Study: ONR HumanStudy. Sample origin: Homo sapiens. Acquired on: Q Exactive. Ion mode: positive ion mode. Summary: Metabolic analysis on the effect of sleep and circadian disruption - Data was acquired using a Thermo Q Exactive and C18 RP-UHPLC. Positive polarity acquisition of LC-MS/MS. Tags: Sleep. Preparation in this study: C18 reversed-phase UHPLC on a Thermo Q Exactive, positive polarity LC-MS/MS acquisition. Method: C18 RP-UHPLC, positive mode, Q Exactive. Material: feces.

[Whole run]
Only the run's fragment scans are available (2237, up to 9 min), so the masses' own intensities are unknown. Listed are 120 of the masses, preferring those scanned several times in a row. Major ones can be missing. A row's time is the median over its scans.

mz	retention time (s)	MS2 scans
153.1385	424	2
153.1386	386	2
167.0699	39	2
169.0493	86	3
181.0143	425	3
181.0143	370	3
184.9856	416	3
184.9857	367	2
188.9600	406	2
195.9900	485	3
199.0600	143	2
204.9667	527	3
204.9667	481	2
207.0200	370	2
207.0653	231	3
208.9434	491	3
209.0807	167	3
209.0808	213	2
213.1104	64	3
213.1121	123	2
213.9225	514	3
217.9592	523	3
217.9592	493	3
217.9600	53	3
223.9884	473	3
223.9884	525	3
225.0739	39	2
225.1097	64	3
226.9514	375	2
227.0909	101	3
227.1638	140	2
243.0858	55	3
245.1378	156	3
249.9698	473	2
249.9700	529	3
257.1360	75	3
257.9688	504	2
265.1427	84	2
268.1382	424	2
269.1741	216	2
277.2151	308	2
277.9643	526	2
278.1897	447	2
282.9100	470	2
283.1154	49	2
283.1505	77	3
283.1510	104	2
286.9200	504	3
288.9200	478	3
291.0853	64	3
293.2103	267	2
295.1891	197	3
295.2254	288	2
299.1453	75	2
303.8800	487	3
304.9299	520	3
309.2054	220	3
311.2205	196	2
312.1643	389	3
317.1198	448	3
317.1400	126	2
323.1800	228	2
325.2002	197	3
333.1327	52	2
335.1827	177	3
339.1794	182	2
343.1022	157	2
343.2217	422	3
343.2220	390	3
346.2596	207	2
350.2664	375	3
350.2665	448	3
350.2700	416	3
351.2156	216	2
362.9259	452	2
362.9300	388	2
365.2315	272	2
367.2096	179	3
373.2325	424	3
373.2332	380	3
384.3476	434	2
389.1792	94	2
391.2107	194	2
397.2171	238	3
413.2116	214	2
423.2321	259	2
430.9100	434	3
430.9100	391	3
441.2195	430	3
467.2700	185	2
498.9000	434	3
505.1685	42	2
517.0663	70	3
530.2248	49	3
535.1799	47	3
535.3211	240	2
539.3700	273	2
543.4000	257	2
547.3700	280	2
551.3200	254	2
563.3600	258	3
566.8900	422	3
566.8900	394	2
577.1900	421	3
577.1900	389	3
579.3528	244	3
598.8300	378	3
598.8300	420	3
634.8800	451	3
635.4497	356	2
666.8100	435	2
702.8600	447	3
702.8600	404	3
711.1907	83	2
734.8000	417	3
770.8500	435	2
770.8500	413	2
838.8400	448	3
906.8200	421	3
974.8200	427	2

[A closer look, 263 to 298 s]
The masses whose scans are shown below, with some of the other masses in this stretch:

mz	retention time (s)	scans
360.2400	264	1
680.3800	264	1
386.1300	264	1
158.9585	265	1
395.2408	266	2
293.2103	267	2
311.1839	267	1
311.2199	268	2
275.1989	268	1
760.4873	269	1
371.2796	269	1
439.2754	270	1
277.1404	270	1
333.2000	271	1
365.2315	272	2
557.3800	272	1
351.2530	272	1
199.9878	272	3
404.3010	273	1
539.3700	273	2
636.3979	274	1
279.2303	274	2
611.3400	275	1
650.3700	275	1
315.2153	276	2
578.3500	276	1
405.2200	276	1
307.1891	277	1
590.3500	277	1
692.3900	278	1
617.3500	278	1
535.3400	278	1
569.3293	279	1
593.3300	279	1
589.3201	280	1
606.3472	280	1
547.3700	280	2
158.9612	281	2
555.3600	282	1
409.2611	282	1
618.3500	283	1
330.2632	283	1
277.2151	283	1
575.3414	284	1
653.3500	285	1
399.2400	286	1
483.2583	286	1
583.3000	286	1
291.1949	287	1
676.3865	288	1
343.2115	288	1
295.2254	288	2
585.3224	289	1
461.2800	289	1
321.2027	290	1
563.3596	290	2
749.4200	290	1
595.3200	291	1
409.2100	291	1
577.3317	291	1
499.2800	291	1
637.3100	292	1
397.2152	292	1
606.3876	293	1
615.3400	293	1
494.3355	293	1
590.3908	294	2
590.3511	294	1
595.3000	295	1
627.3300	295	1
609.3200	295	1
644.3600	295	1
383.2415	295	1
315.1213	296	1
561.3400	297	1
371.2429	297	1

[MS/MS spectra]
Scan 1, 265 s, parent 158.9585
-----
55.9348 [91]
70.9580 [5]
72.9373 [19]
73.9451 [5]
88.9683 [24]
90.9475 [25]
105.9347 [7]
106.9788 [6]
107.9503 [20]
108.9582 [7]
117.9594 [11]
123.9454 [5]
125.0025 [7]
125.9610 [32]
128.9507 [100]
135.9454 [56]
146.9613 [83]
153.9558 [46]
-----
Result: Likely inorganic or metal-containing ion.

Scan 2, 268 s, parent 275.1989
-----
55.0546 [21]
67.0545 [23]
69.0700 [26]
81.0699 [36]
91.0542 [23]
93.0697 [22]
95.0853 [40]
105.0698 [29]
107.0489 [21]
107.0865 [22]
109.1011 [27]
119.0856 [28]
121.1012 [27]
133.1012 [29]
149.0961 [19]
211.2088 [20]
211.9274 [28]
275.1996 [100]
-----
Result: Fragments with one fitting formula: 133.1012 C10H13+, 121.1012 C9H13+, 119.0856 C9H11+, 107.0865 C8H11+, 91.0542 C7H7+, 81.0699 C6H9+, 69.0700 C5H9+, 67.0545 C5H7+, 55.0546 C4H7+. Possible markers: 91.0542 (benzyl or tropylium).

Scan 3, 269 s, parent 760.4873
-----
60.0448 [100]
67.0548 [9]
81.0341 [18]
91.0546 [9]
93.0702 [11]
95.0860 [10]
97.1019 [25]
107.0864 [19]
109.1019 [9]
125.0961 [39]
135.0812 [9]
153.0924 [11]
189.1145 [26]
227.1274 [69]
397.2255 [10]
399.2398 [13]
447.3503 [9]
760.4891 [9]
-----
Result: Fragments with one fitting formula: 109.1019 C8H13+, 107.0864 C8H11+, 97.1019 C7H13+, 95.0860 C7H11+, 93.0702 C7H9+, 91.0546 C7H7+, 67.0548 C5H7+, 60.0448 C2H6NO+.

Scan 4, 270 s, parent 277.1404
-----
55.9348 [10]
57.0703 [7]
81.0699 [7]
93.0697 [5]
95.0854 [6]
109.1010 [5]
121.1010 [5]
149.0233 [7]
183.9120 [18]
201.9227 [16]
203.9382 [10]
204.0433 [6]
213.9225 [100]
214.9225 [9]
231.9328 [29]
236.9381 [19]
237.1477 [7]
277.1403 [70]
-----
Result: Composition C14H22NaO4+; not identified further. Another ion of the same compound would help confirm this. Some main peaks are unassigned, so the spectrum may be mixed.

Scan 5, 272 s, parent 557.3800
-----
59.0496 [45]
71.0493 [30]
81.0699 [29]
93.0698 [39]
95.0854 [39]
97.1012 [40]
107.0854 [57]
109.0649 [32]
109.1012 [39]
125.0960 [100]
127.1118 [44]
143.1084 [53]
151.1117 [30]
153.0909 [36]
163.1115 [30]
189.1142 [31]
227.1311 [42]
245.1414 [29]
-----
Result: Fragments with one fitting formula: 109.1012 C8H13+, 97.1012 C7H13+, 81.0699 C6H9+, 59.0496 C3H7O+.

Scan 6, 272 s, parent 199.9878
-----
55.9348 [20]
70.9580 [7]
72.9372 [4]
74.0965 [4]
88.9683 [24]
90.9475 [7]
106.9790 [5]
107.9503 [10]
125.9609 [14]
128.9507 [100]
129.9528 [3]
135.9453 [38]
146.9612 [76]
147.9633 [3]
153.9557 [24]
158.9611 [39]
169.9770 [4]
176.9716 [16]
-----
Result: Likely inorganic or metal-containing ion.

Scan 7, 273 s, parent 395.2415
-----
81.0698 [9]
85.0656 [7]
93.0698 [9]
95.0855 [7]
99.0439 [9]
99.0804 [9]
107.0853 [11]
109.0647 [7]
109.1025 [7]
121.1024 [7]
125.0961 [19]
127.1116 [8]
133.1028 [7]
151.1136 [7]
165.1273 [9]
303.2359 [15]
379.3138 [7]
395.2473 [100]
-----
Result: Fragments with one fitting formula: 121.1024 C9H13+, 109.1025 C8H13+.

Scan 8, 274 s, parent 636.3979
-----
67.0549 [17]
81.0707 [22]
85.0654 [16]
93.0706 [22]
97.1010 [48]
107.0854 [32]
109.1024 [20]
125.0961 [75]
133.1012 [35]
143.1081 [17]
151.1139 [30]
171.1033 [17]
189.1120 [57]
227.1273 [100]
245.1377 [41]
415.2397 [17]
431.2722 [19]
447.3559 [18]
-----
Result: Ion formula probably C31H58NO12+.
Peak assignments:
- 67.0549 C5H7+
- 81.0707 C6H9+
- 85.0654 C5H9O+
- 93.0706 C7H9+
- 97.1010 C7H13+
- 107.0854 C8H11+
- 109.1024 C8H13+
- 133.1012 C10H13+
- 143.1081 C8H15O2+
- 189.1120 C9H17O4+
- 227.1273 C12H19O4+
- 245.1377 C12H21O5+

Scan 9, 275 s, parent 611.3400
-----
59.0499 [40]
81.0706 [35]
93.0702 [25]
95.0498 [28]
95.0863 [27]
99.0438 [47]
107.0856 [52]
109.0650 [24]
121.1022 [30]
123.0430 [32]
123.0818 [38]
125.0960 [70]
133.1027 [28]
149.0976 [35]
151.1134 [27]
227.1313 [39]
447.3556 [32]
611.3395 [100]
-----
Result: Fragments with one fitting formula: 121.1022 C9H13+, 107.0856 C8H11+, 95.0863 C7H11+, 93.0702 C7H9+, 81.0706 C6H9+, 59.0499 C3H7O+.

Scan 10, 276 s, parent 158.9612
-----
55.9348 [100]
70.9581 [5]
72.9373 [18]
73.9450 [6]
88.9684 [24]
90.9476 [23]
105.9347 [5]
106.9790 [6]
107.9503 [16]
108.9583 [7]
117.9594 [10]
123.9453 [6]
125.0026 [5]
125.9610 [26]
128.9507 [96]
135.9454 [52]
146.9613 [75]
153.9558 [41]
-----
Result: Likely inorganic or metal-containing ion.

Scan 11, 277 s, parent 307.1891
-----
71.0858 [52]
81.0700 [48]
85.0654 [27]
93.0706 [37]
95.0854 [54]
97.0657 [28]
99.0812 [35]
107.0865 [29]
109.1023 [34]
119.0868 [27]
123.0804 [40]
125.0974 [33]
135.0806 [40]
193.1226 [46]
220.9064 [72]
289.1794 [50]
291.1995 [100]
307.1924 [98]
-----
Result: Ion formula probably C18H27O4+.
Peak assignments:
- 71.0858 C5H11+
- 81.0700 C6H9+
- 85.0654 C5H9O+
- 93.0706 C7H9+
- 95.0854 C7H11+
- 97.0657 C6H9O+
- 99.0812 C6H11O+
- 107.0865 C8H11+
- 109.1023 C8H13+
- 119.0868 C9H11+
- 135.0806 C9H11O+
- 193.1226 C12H17O2+
- 289.1794 C18H25O3+
- 307.1924 C18H27O4+ precursor

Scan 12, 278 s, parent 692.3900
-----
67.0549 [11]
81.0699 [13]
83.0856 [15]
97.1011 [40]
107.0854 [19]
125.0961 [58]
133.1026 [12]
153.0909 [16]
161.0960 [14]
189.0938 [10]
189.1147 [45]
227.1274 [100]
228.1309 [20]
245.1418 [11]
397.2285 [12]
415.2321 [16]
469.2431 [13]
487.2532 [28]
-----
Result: Ion formula probably C33H58NO14+. This scan alone may not settle the call.
Peak assignments:
- 67.0549 C5H7+
- 81.0699 C6H9+
- 83.0856 C6H11+
- 97.1011 C7H13+
- 107.0854 C8H11+
- 133.1026 C10H13+
- 153.0909 C9H13O2+
- 161.0960 C11H13O+
- 227.1274 C12H19O4+
- 415.2321 C21H35O8+
- 469.2431 C24H37O9+
- 487.2532 C24H39O10+

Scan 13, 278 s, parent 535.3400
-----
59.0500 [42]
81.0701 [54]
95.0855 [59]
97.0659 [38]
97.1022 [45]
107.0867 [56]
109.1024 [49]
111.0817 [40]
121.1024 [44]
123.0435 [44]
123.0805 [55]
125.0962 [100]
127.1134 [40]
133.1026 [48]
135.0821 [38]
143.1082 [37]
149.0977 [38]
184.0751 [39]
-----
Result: Fragments with one fitting formula: 143.1082 C8H15O2+, 121.1024 C9H13+, 111.0817 C7H11O+, 109.1024 C8H13+, 107.0867 C8H11+, 97.1022 C7H13+, 97.0659 C6H9O+, 95.0855 C7H11+, 81.0701 C6H9+, 59.0500 C3H7O+.

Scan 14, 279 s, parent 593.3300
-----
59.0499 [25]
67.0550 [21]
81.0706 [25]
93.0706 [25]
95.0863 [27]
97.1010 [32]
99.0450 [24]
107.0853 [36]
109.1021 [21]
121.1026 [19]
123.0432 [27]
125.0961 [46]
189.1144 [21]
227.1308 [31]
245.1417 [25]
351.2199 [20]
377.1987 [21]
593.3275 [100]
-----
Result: Ion formula probably C33H45N4O6+. This scan alone may not settle the call.
Candidates for C33H44N4O6 [M+H]+, with the chance of each:
- 0.25 Urobilinogen, CCC1=C(C)C(Cc2[nH]c(Cc3[nH]c(CC4NC(=O)C(C)=C4CC)c(C)c3CCC(=O)O)c(CCC(=O)O)c2C)NC1=O
- 0.75 none of these
Peak assignments:
- 59.0499 C3H7O+
- 67.0550 C5H7+
- 81.0706 C6H9+
- 93.0706 C7H9+
- 95.0863 C7H11+
- 97.1010 C7H13+
- 99.0450 C5H7O2+
- 107.0853 C8H11+
- 109.1021 C8H13+
- 121.1026 C9H13+
- 123.0432 C7H7O2+
- 189.1144 C10H13N4+
- 593.3275 C33H45N4O6+ precursor

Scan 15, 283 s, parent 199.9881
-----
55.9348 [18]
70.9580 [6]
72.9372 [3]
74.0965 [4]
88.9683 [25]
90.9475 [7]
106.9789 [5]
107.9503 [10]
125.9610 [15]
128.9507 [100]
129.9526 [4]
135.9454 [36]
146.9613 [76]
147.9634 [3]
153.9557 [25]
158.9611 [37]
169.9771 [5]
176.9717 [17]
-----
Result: Likely inorganic or metal-containing ion.

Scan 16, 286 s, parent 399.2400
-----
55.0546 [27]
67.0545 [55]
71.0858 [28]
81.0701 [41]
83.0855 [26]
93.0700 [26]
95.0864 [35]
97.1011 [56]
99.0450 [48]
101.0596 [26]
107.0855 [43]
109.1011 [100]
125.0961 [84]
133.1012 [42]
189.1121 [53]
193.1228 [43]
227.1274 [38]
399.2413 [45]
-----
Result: Ion formula probably C21H35O7+. This scan alone may not settle the call.
Peak assignments:
- 55.0546 C4H7+
- 67.0545 C5H7+
- 71.0858 C5H11+
- 81.0701 C6H9+
- 83.0855 C6H11+
- 93.0700 C7H9+
- 95.0864 C7H11+
- 97.1011 C7H13+
- 99.0450 C5H7O2+
- 101.0596 C5H9O2+
- 107.0855 C8H11+
- 109.1011 C8H13+
- 133.1012 C10H13+
- 189.1121 C9H17O4+
- 193.1228 C12H17O2+
- 227.1274 C12H19O4+
- 399.2413 C21H35O7+ precursor

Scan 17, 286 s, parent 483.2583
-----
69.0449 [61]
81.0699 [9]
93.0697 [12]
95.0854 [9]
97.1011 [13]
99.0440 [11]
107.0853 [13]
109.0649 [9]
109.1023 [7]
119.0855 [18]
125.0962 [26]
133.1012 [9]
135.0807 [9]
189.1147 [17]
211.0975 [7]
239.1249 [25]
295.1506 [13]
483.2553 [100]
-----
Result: Ion formula probably C23H40NaO9+. Another ion of the same compound would help confirm this.
Peak assignments:
- 81.0699 C6H9+
- 93.0697 C7H9+
- 95.0854 C7H11+
- 97.1011 C7H13+
- 99.0440 C5H7O2+
- 107.0853 C8H11+
- 109.0649 C7H9O+
- 109.1023 C8H13+
- 119.0855 C9H11+
- 133.1012 C10H13+
- 135.0807 C9H11O+
- 211.0975 C11H15O4+
- 239.1249 C11H20NaO4+
- 295.1506 C14H24NaO5+
- 483.2553 C23H40NaO9+ precursor

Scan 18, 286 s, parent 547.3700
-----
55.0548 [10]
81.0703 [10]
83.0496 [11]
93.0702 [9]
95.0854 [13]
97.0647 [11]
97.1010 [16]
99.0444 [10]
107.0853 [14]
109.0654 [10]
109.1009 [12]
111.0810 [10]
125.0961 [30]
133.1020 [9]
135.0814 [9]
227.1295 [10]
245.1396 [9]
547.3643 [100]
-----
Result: Fragments with one fitting formula: 133.1020 C10H13+, 97.1010 C7H13+, 93.0702 C7H9+, 81.0703 C6H9+, 55.0548 C4H7+.

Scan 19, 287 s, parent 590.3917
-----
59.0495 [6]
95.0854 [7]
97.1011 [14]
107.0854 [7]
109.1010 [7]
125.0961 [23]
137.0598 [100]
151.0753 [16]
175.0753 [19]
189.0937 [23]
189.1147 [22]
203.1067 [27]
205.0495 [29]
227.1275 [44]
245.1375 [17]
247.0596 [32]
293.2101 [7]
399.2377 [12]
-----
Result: Fragments with one fitting formula: 97.1011 C7H13+, 59.0495 C3H7O+.

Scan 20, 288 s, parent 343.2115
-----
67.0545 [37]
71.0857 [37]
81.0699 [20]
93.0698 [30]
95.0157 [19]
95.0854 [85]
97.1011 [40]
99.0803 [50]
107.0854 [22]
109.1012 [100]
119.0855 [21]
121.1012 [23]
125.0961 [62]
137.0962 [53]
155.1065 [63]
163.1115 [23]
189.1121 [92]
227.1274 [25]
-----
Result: Ion C18H31O6+, likely [M+H]+ of C18H30O6; structure open.
Peak assignments:
- 67.0545 C5H7+
- 71.0857 C5H11+
- 81.0699 C6H9+
- 93.0698 C7H9+
- 95.0854 C7H11+
- 97.1011 C7H13+
- 99.0803 C6H11O+
- 107.0854 C8H11+
- 109.1012 C8H13+
- 119.0855 C9H11+
- 121.1012 C9H13+
- 137.0962 C9H13O+
- 155.1065 C9H15O2+
- 163.1115 C11H15O+
- 189.1121 C9H17O4+
- 227.1274 C12H19O4+

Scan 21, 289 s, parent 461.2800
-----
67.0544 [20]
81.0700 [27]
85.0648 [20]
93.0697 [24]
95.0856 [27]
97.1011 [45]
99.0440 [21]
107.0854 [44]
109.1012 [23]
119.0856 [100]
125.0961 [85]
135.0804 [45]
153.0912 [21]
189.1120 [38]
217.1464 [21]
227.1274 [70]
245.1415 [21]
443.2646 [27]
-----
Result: Ion C23H41O9+, likely [M+H]+ of C23H40O9; structure open.
Peak assignments:
- 67.0544 C5H7+
- 81.0700 C6H9+
- 85.0648 C5H9O+
- 93.0697 C7H9+
- 95.0856 C7H11+
- 97.1011 C7H13+
- 99.0440 C5H7O2+
- 107.0854 C8H11+
- 109.1012 C8H13+
- 119.0856 C9H11+
- 135.0804 C9H11O+
- 153.0912 C9H13O2+
- 189.1120 C9H17O4+
- 227.1274 C12H19O4+
- 443.2646 C23H39O8+

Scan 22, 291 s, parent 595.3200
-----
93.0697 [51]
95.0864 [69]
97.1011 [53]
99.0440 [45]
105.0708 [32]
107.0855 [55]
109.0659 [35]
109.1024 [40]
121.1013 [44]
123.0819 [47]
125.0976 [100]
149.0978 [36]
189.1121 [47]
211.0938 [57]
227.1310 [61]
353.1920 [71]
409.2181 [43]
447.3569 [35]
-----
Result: Fragments with one fitting formula: 121.1013 C9H13+, 109.1024 C8H13+, 109.0659 C7H9O+, 107.0855 C8H11+, 97.1011 C7H13+, 95.0864 C7H11+.

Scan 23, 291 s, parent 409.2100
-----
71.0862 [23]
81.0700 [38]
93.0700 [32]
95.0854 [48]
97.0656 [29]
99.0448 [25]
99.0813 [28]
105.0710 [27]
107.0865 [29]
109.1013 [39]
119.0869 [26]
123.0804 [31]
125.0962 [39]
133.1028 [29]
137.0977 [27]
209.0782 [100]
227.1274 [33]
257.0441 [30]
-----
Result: Fragments with one fitting formula: 109.1013 C8H13+, 107.0865 C8H11+, 93.0700 C7H9+, 81.0700 C6H9+, 71.0862 C5H11+.

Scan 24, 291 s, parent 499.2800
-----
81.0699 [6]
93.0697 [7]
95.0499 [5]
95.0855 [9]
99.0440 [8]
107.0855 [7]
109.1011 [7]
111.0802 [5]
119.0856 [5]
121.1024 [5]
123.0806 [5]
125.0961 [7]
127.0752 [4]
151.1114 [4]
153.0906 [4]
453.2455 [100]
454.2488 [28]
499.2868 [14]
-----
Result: Fragments with one fitting formula: 121.1024 C9H13+, 107.0855 C8H11+, 81.0699 C6H9+. Tentative formulas, best first: C33H39O4+, score 0.08.

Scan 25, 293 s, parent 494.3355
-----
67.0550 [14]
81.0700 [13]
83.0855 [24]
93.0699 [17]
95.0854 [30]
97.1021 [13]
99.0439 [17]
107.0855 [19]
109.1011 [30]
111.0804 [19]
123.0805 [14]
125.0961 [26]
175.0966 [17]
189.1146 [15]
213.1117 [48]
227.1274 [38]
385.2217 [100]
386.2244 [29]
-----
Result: Fragments with one fitting formula: 107.0855 C8H11+, 97.1021 C7H13+, 93.0699 C7H9+, 83.0855 C6H11+, 81.0700 C6H9+, 67.0550 C5H7+.

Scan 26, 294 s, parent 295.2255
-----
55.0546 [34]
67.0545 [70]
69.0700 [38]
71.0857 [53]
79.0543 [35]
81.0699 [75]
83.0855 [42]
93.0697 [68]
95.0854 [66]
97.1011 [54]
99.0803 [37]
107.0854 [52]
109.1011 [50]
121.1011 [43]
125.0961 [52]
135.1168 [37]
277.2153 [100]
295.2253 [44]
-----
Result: Ion C18H31O3+, likely [M+H]+ of C18H30O3; structure open. Likely class: Fatty Acyls.
Peak assignments:
- 55.0546 C4H7+
- 67.0545 C5H7+
- 69.0700 C5H9+
- 71.0857 C5H11+
- 79.0543 C6H7+
- 81.0699 C6H9+
- 83.0855 C6H11+
- 93.0697 C7H9+
- 95.0854 C7H11+
- 97.1011 C7H13+
- 99.0803 C6H11O+
- 107.0854 C8H11+
- 109.1011 C8H13+
- 121.1011 C9H13+
- 135.1168 C10H15+
- 277.2153 C18H29O2+
- 295.2253 C18H31O3+ precursor

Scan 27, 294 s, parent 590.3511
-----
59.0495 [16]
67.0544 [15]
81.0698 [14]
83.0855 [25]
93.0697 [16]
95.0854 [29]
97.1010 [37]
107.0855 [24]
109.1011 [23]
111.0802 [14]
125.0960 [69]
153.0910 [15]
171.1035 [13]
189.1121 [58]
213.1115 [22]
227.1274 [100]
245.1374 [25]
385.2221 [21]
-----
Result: Ion formula probably C29H52NO11+.
Peak assignments:
- 59.0495 C3H7O+
- 67.0544 C5H7+
- 81.0698 C6H9+
- 83.0855 C6H11+
- 93.0697 C7H9+
- 95.0854 C7H11+
- 97.1010 C7H13+
- 107.0855 C8H11+
- 109.1011 C8H13+
- 111.0802 C7H11O+
- 153.0910 C9H13O2+
- 189.1121 C9H17O4+
- 213.1115 C11H17O4+
- 227.1274 C12H19O4+
- 245.1374 C12H21O5+
- 385.2221 C20H33O7+

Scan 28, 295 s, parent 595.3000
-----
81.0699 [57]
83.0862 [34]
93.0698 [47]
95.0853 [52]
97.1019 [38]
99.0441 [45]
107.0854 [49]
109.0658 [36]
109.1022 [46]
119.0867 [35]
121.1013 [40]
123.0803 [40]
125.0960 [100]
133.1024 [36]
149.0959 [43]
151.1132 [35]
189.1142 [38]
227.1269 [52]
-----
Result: Fragments with one fitting formula: 151.1132 C10H15O+, 121.1013 C9H13+, 109.1022 C8H13+, 97.1019 C7H13+, 83.0862 C6H11+, 81.0699 C6H9+.

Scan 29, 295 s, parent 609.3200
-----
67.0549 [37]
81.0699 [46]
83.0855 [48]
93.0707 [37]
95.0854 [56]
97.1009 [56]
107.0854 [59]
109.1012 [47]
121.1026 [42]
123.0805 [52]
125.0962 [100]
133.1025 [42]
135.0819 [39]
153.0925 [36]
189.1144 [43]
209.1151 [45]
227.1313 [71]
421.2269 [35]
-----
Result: Ion C30H50NaO11+, likely [M+Na]+ of C30H50O11; structure open. Likely class: Glycerolipids. Another ion of the same compound would help confirm this.
Peak assignments:
- 67.0549 C5H7+
- 81.0699 C6H9+
- 83.0855 C6H11+
- 93.0707 C7H9+
- 95.0854 C7H11+
- 97.1009 C7H13+
- 107.0854 C8H11+
- 109.1012 C8H13+
- 121.1026 C9H13+
- 133.1025 C10H13+
- 135.0819 C9H11O+

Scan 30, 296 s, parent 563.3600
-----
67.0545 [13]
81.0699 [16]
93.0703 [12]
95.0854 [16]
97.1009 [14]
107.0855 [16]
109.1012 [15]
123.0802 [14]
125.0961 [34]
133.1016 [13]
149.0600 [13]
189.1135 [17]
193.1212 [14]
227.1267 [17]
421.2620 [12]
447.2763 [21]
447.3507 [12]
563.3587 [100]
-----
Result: Ion formula probably C32H51O8+. Another ion of the same compound would help confirm this.
Peak assignments:
- 67.0545 C5H7+
- 81.0699 C6H9+
- 93.0703 C7H9+
- 95.0854 C7H11+
- 97.1009 C7H13+
- 107.0855 C8H11+
- 109.1012 C8H13+
- 133.1016 C10H13+
- 149.0600 C9H9O2+
- 189.1135 C9H17O4+
- 193.1212 C12H17O2+
- 227.1267 C12H19O4+
- 421.2620 C24H37O6+
- 447.2763 C26H39O6+
- 447.3507 C28H47O4+
- 563.3587 C32H51O8+ precursor

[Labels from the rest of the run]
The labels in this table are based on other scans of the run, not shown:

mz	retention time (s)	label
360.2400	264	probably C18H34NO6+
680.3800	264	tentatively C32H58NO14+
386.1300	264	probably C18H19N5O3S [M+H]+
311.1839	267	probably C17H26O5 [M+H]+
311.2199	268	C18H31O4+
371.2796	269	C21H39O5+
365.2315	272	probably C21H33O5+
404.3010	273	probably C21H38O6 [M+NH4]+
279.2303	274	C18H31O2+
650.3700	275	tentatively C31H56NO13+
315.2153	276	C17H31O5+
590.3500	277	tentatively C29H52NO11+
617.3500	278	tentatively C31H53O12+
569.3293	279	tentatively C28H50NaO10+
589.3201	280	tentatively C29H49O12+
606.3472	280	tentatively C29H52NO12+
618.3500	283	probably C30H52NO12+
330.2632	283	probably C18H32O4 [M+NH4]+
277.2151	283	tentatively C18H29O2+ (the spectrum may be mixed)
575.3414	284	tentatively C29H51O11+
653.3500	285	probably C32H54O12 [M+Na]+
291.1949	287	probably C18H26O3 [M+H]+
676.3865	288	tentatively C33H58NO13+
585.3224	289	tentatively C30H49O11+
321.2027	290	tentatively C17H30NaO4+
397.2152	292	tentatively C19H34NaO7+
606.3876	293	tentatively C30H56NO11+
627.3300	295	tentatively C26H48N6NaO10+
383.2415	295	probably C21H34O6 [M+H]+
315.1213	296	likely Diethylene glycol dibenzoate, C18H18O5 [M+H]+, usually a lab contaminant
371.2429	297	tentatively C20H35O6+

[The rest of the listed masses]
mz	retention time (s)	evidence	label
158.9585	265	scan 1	probably an inorganic or metal-containing ion
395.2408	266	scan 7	unknown
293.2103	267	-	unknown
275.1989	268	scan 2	unknown
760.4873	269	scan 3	unknown
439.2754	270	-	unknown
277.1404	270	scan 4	probably C14H22NaO4+ (the spectrum may be mixed)
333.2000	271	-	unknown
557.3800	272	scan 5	unknown
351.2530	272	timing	probably [M+H-2H2O]+ of the molecule that gives 404.3010 (C21H38O6)
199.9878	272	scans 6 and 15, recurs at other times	probably an inorganic or metal-containing ion (perhaps background, or a peak's tail)
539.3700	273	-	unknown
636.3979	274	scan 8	tentatively C31H58NO12+
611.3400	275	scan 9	unknown
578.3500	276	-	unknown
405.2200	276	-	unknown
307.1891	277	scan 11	tentatively C18H27O4+
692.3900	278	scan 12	tentatively C33H58NO14+
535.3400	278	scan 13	unknown
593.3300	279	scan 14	tentatively C33H45N4O6+
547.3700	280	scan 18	unknown
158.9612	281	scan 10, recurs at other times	probably an inorganic or metal-containing ion (perhaps background, or a peak's tail)
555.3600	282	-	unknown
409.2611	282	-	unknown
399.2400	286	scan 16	tentatively C21H35O7+
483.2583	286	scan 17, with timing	probably [M+Na]+ of the molecule that gives 461.2800 (C23H40O9)
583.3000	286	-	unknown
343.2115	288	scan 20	probably C18H30O6 [M+H]+
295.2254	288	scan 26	probably C18H30O3 [M+H]+
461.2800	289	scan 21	probably C23H40O9 [M+H]+
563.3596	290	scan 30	tentatively C32H51O8+
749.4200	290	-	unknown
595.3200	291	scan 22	unknown
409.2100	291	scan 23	unknown
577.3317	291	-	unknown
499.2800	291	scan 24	unknown
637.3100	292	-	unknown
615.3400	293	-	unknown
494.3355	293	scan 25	unknown
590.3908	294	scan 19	unknown
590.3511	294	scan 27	tentatively C29H52NO11+
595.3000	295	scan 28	unknown
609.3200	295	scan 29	probably C30H50O11 [M+Na]+
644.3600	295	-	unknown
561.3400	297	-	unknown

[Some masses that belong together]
- At 273 s, 2 masses probably come from one molecule, C21H38O6: 404.3010 [M+NH4]+ and 351.2530 [M+H-2H2O]+.
- At 289 s, 2 masses probably come from one molecule, C23H40O9: 461.2800 [M+H]+ and 483.2583 [M+Na]+.